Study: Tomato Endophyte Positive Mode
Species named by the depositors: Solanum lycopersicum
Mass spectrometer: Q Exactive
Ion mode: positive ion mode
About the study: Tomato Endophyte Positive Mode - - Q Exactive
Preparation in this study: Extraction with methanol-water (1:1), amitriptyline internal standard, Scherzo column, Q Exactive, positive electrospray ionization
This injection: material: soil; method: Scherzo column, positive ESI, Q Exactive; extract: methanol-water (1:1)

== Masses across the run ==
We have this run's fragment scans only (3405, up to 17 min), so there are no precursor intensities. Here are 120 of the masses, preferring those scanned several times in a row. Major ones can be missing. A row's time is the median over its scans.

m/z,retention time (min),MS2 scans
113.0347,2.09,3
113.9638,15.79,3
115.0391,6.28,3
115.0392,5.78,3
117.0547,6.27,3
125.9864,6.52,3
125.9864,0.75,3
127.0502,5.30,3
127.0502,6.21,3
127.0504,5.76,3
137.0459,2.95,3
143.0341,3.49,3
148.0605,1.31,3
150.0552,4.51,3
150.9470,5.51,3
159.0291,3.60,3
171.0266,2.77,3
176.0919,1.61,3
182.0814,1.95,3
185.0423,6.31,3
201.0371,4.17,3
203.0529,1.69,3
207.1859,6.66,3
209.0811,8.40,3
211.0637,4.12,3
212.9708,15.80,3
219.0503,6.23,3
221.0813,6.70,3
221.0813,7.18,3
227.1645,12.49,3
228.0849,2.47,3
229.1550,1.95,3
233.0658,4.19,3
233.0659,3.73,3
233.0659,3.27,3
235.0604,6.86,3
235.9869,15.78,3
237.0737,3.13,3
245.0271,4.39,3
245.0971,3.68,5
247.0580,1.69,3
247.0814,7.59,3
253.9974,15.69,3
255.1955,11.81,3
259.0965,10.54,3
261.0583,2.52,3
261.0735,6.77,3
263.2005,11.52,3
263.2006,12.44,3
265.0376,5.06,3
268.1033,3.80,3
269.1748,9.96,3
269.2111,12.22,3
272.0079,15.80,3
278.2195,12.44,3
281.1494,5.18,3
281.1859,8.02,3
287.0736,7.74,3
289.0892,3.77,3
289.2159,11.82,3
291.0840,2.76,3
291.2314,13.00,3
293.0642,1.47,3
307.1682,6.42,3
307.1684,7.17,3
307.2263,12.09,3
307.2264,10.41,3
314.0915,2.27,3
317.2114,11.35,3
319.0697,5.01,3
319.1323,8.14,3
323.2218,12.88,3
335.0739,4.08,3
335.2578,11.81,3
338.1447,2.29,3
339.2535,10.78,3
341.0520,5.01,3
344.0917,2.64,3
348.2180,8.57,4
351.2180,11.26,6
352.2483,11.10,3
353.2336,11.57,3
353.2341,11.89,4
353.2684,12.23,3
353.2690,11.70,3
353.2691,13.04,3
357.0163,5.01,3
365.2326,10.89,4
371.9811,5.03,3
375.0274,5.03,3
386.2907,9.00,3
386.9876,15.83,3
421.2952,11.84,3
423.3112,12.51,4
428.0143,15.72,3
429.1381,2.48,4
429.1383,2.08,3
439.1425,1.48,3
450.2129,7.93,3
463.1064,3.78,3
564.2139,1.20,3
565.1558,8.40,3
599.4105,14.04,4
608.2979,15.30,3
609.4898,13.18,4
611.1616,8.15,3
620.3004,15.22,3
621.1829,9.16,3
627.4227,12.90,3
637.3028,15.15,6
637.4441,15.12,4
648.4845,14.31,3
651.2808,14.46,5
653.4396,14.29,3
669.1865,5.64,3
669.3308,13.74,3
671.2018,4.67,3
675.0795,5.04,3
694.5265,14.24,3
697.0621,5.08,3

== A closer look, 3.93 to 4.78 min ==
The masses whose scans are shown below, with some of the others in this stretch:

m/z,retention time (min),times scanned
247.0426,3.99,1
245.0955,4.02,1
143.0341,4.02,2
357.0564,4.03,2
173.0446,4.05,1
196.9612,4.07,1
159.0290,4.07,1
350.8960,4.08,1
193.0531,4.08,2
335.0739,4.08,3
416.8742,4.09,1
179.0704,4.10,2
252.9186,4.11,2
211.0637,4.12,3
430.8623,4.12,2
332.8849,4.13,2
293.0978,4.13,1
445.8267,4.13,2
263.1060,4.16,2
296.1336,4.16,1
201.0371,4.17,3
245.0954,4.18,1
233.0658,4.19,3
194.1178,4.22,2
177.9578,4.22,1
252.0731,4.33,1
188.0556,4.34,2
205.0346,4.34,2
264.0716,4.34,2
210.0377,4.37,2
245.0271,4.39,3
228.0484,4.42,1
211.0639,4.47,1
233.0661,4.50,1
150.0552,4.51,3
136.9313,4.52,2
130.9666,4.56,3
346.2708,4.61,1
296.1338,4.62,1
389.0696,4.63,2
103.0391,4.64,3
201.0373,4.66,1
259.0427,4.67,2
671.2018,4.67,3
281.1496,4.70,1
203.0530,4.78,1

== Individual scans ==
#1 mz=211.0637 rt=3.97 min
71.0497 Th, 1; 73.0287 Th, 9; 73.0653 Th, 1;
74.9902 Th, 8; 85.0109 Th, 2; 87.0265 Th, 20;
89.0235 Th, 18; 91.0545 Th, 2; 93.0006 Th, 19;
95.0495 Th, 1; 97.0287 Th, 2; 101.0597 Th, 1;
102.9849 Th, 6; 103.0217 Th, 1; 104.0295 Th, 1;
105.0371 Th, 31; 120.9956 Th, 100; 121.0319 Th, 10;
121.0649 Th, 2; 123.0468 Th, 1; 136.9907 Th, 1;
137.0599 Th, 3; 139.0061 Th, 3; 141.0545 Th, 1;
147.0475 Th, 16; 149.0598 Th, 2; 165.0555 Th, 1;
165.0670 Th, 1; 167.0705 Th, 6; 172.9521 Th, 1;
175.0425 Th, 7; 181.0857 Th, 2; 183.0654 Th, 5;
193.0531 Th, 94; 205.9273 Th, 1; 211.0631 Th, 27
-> C7H15O5S+; most likely C7H14O5S as [M+H]+. No structure assigned.
Assigned peaks: 73.0287: C3H5O2+; 74.9902: C2H3OS+; 87.0265: C4H7S+; 89.0235: C3H5O3+; 93.0006: C2H5O2S+; 102.9849: C3H3O2S+; 105.0371: C4H9OS+; 120.9956: C3H5O3S+ loss of C4H10O2; 121.0319: C4H9O2S+ loss of C3H6O3; 147.0475: C6H11O2S+ loss of CH2O2 + H2O; 175.0425: C7H11O3S+ loss of 2 H2O; 193.0531: C7H13O4S+ loss of H2O; 211.0631: C7H15O5S+ (precursor)

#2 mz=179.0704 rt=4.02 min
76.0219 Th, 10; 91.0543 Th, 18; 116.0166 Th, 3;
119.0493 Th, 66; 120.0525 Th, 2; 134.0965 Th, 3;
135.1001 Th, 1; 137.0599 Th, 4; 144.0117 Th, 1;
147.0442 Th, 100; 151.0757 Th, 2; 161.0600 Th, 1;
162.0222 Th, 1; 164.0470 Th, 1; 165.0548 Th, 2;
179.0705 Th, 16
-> Composition C10H11O3+; not identified further.
Assigned peaks: 91.0543: C7H7+ loss of C3H4O3; 119.0493: C8H7O+ loss of C2H4O2; 137.0599: C8H9O2+ loss of C2H2O; 147.0442: C9H7O2+ loss of CH4O; 179.0705: C10H11O3+ (precursor)

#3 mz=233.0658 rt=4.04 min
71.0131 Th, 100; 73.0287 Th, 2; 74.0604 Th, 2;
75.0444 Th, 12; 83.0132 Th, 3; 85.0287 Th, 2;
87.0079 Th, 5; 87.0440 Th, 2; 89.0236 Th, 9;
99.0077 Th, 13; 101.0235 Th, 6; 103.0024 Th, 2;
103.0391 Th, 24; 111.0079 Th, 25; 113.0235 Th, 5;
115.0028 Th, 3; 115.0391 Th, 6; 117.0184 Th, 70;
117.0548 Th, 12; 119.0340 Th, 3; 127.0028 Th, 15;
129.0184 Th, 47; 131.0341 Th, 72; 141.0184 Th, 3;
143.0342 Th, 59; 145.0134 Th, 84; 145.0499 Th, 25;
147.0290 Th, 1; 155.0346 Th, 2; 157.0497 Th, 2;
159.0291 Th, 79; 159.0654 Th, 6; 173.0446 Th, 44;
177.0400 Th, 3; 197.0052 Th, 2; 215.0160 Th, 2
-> Composition C9H13O7+; not identified further.
Assigned peaks: 71.0131: C3H3O2+; 75.0444: C3H7O2+; 87.0079: C3H3O3+; 89.0236: C3H5O3+; 99.0077: C4H3O3+; 101.0235: C4H5O3+; 103.0391: C4H7O3+; 111.0079: C5H3O3+; 113.0235: C5H5O3+; 115.0391: C5H7O3+; 117.0184: C4H5O4+; 117.0548: C5H9O3+; 127.0028: C5H3O4+; 129.0184: C5H5O4+; 131.0341: C5H7O4+; 143.0342: C6H7O4+ loss of C3H6O3; 145.0134: C5H5O5+ loss of C4H8O2; 145.0499: C6H9O4+ loss of C3H4O3; 159.0291: C6H7O5+ loss of C3H6O2; 159.0654: C7H11O4+ loss of C2H2O3; 173.0446: C7H9O5+ loss of C2H4O2

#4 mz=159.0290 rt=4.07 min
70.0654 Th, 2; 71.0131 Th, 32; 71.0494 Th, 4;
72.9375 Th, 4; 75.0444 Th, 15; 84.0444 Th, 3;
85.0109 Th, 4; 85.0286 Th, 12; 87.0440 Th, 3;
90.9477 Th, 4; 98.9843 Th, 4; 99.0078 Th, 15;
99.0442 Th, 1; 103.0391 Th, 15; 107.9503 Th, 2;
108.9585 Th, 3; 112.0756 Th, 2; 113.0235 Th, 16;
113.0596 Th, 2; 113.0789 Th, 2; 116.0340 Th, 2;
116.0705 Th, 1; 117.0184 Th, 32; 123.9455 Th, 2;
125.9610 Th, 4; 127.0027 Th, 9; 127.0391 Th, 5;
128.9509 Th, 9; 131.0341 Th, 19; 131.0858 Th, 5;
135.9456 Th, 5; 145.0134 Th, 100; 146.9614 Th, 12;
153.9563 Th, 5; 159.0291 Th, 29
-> Ion formula probably C6H7O5+.
Assigned peaks: 71.0131: C3H3O2+ loss of C3H4O3; 75.0444: C3H7O2+ loss of C3O3; 85.0286: C4H5O2+ loss of C2H2O3; 99.0078: C4H3O3+ loss of C2H4O2; 103.0391: C4H7O3+ loss of C2O2; 113.0235: C5H5O3+ loss of CH2O2; 117.0184: C4H5O4+ loss of C2H2O; 127.0027: C5H3O4+ loss of CH4O; 131.0341: C5H7O4+ loss of CO; 145.0134: C5H5O5+ loss of CH2; 159.0291: C6H7O5+ (precursor)

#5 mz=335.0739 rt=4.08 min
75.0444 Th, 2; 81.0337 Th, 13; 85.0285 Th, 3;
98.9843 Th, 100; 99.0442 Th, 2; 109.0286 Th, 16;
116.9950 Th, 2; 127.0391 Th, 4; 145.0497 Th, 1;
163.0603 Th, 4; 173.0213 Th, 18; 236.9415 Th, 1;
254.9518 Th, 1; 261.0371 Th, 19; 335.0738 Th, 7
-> C9H20O11P+; most likely C9H19O11P as [M+H]+. No structure assigned. Class: Glycerophospholipids.
Assigned peaks: 81.0337: C5H5O+; 98.9843: H4O4P+; 109.0286: C6H5O2+; 163.0603: C6H11O5+; 173.0213: C3H10O6P+; 261.0371: C6H14O9P+ loss of C3H6O2; 335.0738: C9H20O11P+ (precursor)
Possible structures for C9H19O11P [M+H]+ (probability): Glycerylphosphoinositol, O=P(O)(OCC(O)CO)OC1C(O)C(O)C(O)C(O)C1O 0.39; O=P(O)(OCC(O)CO)OC1OC(CO)C(O)C(O)C1O 0.04; O=P(O)(OC(CO)CO)OC1C(O)C(O)C(O)C(O)C1O (in silico) 0.03; not listed 0.54

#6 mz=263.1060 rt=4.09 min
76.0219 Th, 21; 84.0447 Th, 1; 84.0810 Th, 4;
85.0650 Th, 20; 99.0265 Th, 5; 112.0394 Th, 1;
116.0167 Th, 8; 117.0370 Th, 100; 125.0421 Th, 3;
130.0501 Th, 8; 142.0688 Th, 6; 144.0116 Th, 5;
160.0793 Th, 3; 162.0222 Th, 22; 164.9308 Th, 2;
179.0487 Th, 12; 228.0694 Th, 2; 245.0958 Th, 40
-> C10H19N2O4S+; most likely C10H18N2O4S as [M+H]+. No structure assigned. Class: Carboxylic acids and derivatives.
Assigned peaks: 76.0219: C2H6NS+; 84.0810: C5H10N+; 85.0650: C5H9O+; 99.0265: C5H7S+; 116.0167: C4H6NOS+; 117.0370: C5H9OS+; 130.0501: C5H8NO3+; 142.0688: C7H12NS+; 144.0116: C5H6NO2S+; 162.0222: C5H8NO3S+; 179.0487: C5H11N2O3S+ loss of C5H8O; 245.0958: C10H17N2O3S+ loss of H2O

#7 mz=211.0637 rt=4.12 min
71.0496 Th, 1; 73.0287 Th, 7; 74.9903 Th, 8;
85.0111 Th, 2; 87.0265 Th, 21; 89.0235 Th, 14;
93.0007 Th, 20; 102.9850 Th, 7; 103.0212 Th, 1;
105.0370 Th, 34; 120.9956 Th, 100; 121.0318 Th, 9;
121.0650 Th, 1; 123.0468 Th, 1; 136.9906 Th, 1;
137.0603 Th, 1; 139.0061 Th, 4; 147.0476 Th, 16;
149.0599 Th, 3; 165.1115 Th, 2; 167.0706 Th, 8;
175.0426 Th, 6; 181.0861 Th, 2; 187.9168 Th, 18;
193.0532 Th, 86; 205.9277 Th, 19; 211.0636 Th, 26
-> C7H15O5S+; most likely C7H14O5S as [M+H]+. No structure assigned.
Assigned peaks: 73.0287: C3H5O2+; 74.9903: C2H3OS+; 87.0265: C4H7S+; 89.0235: C3H5O3+; 93.0007: C2H5O2S+; 102.9850: C3H3O2S+; 105.0370: C4H9OS+; 120.9956: C3H5O3S+ loss of C4H10O2; 121.0318: C4H9O2S+ loss of C3H6O3; 139.0061: C3H7O4S+ loss of C4H8O; 147.0476: C6H11O2S+ loss of CH2O2 + H2O; 175.0426: C7H11O3S+ loss of 2 H2O; 193.0532: C7H13O4S+ loss of H2O; 211.0636: C7H15O5S+ (precursor)

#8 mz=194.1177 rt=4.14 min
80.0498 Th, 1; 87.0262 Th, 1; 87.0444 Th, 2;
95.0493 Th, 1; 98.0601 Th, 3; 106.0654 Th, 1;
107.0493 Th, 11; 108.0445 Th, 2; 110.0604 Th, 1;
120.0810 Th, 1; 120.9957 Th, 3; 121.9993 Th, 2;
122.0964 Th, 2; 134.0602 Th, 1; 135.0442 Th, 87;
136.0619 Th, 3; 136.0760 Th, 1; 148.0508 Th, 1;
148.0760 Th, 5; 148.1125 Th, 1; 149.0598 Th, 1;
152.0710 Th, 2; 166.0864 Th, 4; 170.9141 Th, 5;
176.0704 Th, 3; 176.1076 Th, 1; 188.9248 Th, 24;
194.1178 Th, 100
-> Composition C11H16NO2+; not identified further.
Assigned peaks: 107.0493: C7H7O+ loss of C4H9NO; 135.0442: C8H7O2+ loss of C3H9N; 148.0760: C9H10NO+ loss of C2H6O; 166.0864: C9H12NO2+ loss of C2H4; 194.1178: C11H16NO2+ (precursor)

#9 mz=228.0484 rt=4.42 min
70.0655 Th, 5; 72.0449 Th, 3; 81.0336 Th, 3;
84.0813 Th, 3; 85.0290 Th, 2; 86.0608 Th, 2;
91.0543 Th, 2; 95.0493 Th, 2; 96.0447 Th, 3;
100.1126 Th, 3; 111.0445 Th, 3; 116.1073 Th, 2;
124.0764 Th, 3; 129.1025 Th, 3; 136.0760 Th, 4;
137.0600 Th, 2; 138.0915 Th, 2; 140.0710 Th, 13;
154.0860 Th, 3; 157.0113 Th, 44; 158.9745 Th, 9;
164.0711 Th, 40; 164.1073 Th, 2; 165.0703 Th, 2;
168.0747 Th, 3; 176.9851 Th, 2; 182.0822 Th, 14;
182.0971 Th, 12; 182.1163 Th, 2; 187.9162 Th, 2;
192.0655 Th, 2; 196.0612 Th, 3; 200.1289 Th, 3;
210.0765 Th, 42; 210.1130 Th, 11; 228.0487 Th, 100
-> Ion formula probably C7H11NNaO6+. Another ion of the same compound would help confirm this.

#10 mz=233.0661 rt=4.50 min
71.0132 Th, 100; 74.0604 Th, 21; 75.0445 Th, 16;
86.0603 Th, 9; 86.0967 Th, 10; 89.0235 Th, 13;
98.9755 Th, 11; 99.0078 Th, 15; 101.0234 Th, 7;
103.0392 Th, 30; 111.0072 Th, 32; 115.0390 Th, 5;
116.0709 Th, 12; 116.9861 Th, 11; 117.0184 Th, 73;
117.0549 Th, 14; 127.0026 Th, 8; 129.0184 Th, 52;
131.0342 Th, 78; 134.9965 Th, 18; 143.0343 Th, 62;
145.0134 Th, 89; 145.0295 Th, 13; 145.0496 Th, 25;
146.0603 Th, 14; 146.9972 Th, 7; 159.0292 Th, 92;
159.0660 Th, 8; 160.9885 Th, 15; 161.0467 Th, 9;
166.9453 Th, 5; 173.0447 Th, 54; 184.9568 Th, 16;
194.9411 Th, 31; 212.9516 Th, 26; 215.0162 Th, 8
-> C9H13O7+; most likely C9H12O7 as [M+H]+. No structure assigned.
Assigned peaks: 71.0132: C3H3O2+; 75.0445: C3H7O2+; 89.0235: C3H5O3+; 99.0078: C4H3O3+; 101.0234: C4H5O3+; 103.0392: C4H7O3+; 111.0072: C5H3O3+; 115.0390: C5H7O3+; 117.0184: C4H5O4+; 117.0549: C5H9O3+; 127.0026: C5H3O4+; 129.0184: C5H5O4+; 131.0342: C5H7O4+; 143.0343: C6H7O4+ loss of C3H6O3; 145.0134: C5H5O5+ loss of C4H8O2; 145.0496: C6H9O4+ loss of C3H4O3; 159.0292: C6H7O5+ loss of C3H6O2; 159.0660: C7H11O4+ loss of C2H2O3; 173.0447: C7H9O5+ loss of C2H4O2

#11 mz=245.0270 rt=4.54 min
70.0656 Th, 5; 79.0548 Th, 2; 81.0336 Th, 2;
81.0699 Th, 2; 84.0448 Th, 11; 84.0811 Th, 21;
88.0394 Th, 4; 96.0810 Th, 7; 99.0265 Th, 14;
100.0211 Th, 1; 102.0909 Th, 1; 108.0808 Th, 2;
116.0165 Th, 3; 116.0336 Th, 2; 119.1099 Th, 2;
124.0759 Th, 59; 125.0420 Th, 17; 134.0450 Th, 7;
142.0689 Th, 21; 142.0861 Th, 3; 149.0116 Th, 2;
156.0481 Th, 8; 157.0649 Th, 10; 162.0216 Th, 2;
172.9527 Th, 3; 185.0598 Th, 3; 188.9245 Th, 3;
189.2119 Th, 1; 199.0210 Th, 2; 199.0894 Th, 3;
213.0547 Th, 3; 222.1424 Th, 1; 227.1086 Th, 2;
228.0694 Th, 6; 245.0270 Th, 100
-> No confident match or formula.

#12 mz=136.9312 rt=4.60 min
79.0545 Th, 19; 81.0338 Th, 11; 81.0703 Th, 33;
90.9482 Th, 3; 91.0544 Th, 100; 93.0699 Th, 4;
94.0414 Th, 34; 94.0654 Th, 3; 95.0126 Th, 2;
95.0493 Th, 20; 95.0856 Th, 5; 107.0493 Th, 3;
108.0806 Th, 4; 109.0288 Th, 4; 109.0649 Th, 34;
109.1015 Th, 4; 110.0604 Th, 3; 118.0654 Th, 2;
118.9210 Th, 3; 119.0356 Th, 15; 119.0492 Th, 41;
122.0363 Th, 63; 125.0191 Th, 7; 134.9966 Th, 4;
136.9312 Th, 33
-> Unknown.

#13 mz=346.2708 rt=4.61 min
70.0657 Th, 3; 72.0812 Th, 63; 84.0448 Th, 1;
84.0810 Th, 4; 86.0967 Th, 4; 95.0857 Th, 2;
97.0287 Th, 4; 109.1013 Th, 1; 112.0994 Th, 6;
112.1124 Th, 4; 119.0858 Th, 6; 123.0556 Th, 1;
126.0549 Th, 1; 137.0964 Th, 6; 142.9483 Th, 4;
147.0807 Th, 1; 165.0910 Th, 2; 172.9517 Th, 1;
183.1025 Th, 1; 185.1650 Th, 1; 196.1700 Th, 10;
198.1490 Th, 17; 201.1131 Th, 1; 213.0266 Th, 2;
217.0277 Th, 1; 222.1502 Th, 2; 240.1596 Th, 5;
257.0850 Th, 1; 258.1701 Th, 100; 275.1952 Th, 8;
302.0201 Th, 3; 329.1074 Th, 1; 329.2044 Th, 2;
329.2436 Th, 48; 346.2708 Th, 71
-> Ion formula probably C17H36N3O4+.
Assigned peaks: 72.0812: C4H10N+; 86.0967: C5H12N+; 119.0858: C9H11+; 137.0964: C9H13O+; 196.1700: C12H22NO+; 198.1490: C11H20NO2+; 258.1701: C13H24NO4+ loss of C4H12N2; 329.2436: C17H33N2O4+ loss of NH3; 346.2708: C17H36N3O4+ (precursor)

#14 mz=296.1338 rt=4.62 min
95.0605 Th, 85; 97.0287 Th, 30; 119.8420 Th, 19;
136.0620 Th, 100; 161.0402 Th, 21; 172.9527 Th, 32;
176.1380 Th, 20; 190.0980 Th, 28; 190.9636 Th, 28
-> By mass alone: 136.0620 C5H6N5+, 95.0605 C5H7N2+.

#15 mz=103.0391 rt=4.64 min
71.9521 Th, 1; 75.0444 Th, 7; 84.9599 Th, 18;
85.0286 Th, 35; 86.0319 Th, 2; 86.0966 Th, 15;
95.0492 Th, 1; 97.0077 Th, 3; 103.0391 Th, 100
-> Neutral losses: H2O to 85.0286, CO to 75.0444. By mass alone: 85.0286 C4H5O2+, 75.0444 C3H7O2+.

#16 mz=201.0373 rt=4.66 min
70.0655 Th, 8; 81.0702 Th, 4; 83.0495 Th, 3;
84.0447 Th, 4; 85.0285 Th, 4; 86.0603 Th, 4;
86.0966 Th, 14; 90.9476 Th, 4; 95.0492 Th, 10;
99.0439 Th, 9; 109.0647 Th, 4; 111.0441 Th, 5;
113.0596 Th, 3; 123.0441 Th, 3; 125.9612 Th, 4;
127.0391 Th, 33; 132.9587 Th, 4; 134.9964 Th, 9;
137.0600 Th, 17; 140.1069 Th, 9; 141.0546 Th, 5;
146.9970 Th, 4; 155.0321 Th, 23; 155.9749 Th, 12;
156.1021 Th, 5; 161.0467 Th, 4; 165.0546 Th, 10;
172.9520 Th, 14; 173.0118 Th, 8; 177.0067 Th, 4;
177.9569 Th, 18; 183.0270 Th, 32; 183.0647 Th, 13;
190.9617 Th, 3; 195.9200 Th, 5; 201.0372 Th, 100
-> Neutral losses: H2O to 183.0270, CH2O2 to 155.0321. By mass alone: 85.0285 C4H5O2+.

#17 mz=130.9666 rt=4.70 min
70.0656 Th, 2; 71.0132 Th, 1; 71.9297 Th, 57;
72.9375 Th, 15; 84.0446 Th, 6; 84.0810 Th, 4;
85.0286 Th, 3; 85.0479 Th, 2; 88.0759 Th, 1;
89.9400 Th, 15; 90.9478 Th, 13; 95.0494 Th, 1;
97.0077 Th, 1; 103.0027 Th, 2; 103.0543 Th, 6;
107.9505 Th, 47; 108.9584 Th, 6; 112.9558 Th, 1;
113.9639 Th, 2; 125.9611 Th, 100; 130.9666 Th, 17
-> Likely inorganic or metal-containing ion.

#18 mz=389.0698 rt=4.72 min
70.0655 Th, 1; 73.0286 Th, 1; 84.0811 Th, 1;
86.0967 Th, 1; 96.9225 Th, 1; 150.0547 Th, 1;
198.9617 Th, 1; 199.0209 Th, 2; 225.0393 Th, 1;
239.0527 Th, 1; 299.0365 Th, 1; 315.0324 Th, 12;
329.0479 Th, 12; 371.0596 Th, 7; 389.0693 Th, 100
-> Neutral losses: H2O to 371.0596, C2H4O2 to 329.0479. By mass alone: 86.0967 C5H12N+, 84.0811 C5H10N+, 70.0655 C4H8N+.

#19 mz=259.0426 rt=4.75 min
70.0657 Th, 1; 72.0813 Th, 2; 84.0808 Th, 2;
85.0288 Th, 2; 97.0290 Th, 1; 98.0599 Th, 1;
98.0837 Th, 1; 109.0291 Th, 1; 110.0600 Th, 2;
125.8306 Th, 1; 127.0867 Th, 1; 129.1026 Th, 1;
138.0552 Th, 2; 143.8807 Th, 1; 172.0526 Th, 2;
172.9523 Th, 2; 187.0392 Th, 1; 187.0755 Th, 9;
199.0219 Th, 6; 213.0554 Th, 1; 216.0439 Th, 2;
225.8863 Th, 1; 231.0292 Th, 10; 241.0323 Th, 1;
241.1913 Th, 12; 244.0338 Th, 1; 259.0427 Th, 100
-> Neutral losses: C2H4O2 to 199.0219. By mass alone: 138.0552 C7H8NO2+, 109.0291 C6H5O2+, 97.0290 C5H5O2+, 85.0288 C4H5O2+.

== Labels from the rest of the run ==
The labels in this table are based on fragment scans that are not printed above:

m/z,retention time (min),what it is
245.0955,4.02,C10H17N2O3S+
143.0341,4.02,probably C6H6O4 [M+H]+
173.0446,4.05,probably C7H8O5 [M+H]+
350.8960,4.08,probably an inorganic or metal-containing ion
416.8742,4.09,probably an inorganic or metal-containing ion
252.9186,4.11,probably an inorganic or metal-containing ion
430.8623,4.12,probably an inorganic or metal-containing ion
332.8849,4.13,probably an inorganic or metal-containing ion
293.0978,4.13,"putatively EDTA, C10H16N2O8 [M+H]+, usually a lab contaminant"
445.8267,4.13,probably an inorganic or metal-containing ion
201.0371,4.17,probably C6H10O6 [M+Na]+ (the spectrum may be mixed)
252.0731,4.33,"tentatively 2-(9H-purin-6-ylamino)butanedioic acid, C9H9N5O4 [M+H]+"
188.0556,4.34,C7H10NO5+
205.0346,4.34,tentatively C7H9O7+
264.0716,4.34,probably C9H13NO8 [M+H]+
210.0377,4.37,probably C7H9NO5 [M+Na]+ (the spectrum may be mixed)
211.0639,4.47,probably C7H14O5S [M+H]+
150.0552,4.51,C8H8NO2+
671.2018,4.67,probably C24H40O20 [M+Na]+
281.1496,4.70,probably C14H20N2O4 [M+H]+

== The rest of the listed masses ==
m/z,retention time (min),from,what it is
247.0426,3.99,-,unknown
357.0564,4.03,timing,probably [M+Na]+ of the molecule that gives 335.0739 (C9H19O11P)
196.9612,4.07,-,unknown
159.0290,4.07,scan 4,tentatively C6H7O5+
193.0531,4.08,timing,probably [M+H-H2O]+ of the molecule that gives 211.0637 (C7H14O5S)
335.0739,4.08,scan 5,probably C9H19O11P [M+H]+
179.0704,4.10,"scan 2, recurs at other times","C10H11O3+ (perhaps background, or a peak's tail)"
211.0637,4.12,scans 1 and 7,probably C7H14O5S [M+H]+
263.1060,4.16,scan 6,probably C10H18N2O4S [M+H]+
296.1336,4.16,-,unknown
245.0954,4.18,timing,probably [M+H-H2O]+ of the molecule that gives 263.1060 (C10H18N2O4S)
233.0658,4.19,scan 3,C9H13O7+
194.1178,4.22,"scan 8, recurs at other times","C11H16NO2+ (perhaps background, or a peak's tail)"
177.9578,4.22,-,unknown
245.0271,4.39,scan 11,unknown
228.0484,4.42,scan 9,tentatively C7H11NNaO6+
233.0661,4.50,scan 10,probably C9H12O7 [M+H]+
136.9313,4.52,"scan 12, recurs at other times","unknown (perhaps background, or a peak's tail)"
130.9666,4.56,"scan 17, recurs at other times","probably an inorganic or metal-containing ion (perhaps background, or a peak's tail)"
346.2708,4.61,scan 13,tentatively C17H36N3O4+
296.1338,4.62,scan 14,unknown
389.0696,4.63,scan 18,unknown
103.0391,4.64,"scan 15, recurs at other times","unknown (perhaps background, or a peak's tail)"
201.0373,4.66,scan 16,unknown
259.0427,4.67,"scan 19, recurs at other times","unknown (perhaps background, or a peak's tail)"
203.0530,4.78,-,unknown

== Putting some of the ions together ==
- At 4.08 min, 2 masses probably come from one molecule, C9H19O11P: 335.0739 [M+H]+ and 357.0564 [M+Na]+.
- At 4.12 min, 2 masses probably come from one molecule, C7H14O5S: 211.0637 [M+H]+ and 193.0531 [M+H-H2O]+.
- At 4.16 min, 2 masses probably come from one molecule, C10H18N2O4S: 263.1060 [M+H]+ and 245.0954 [M+H-H2O]+.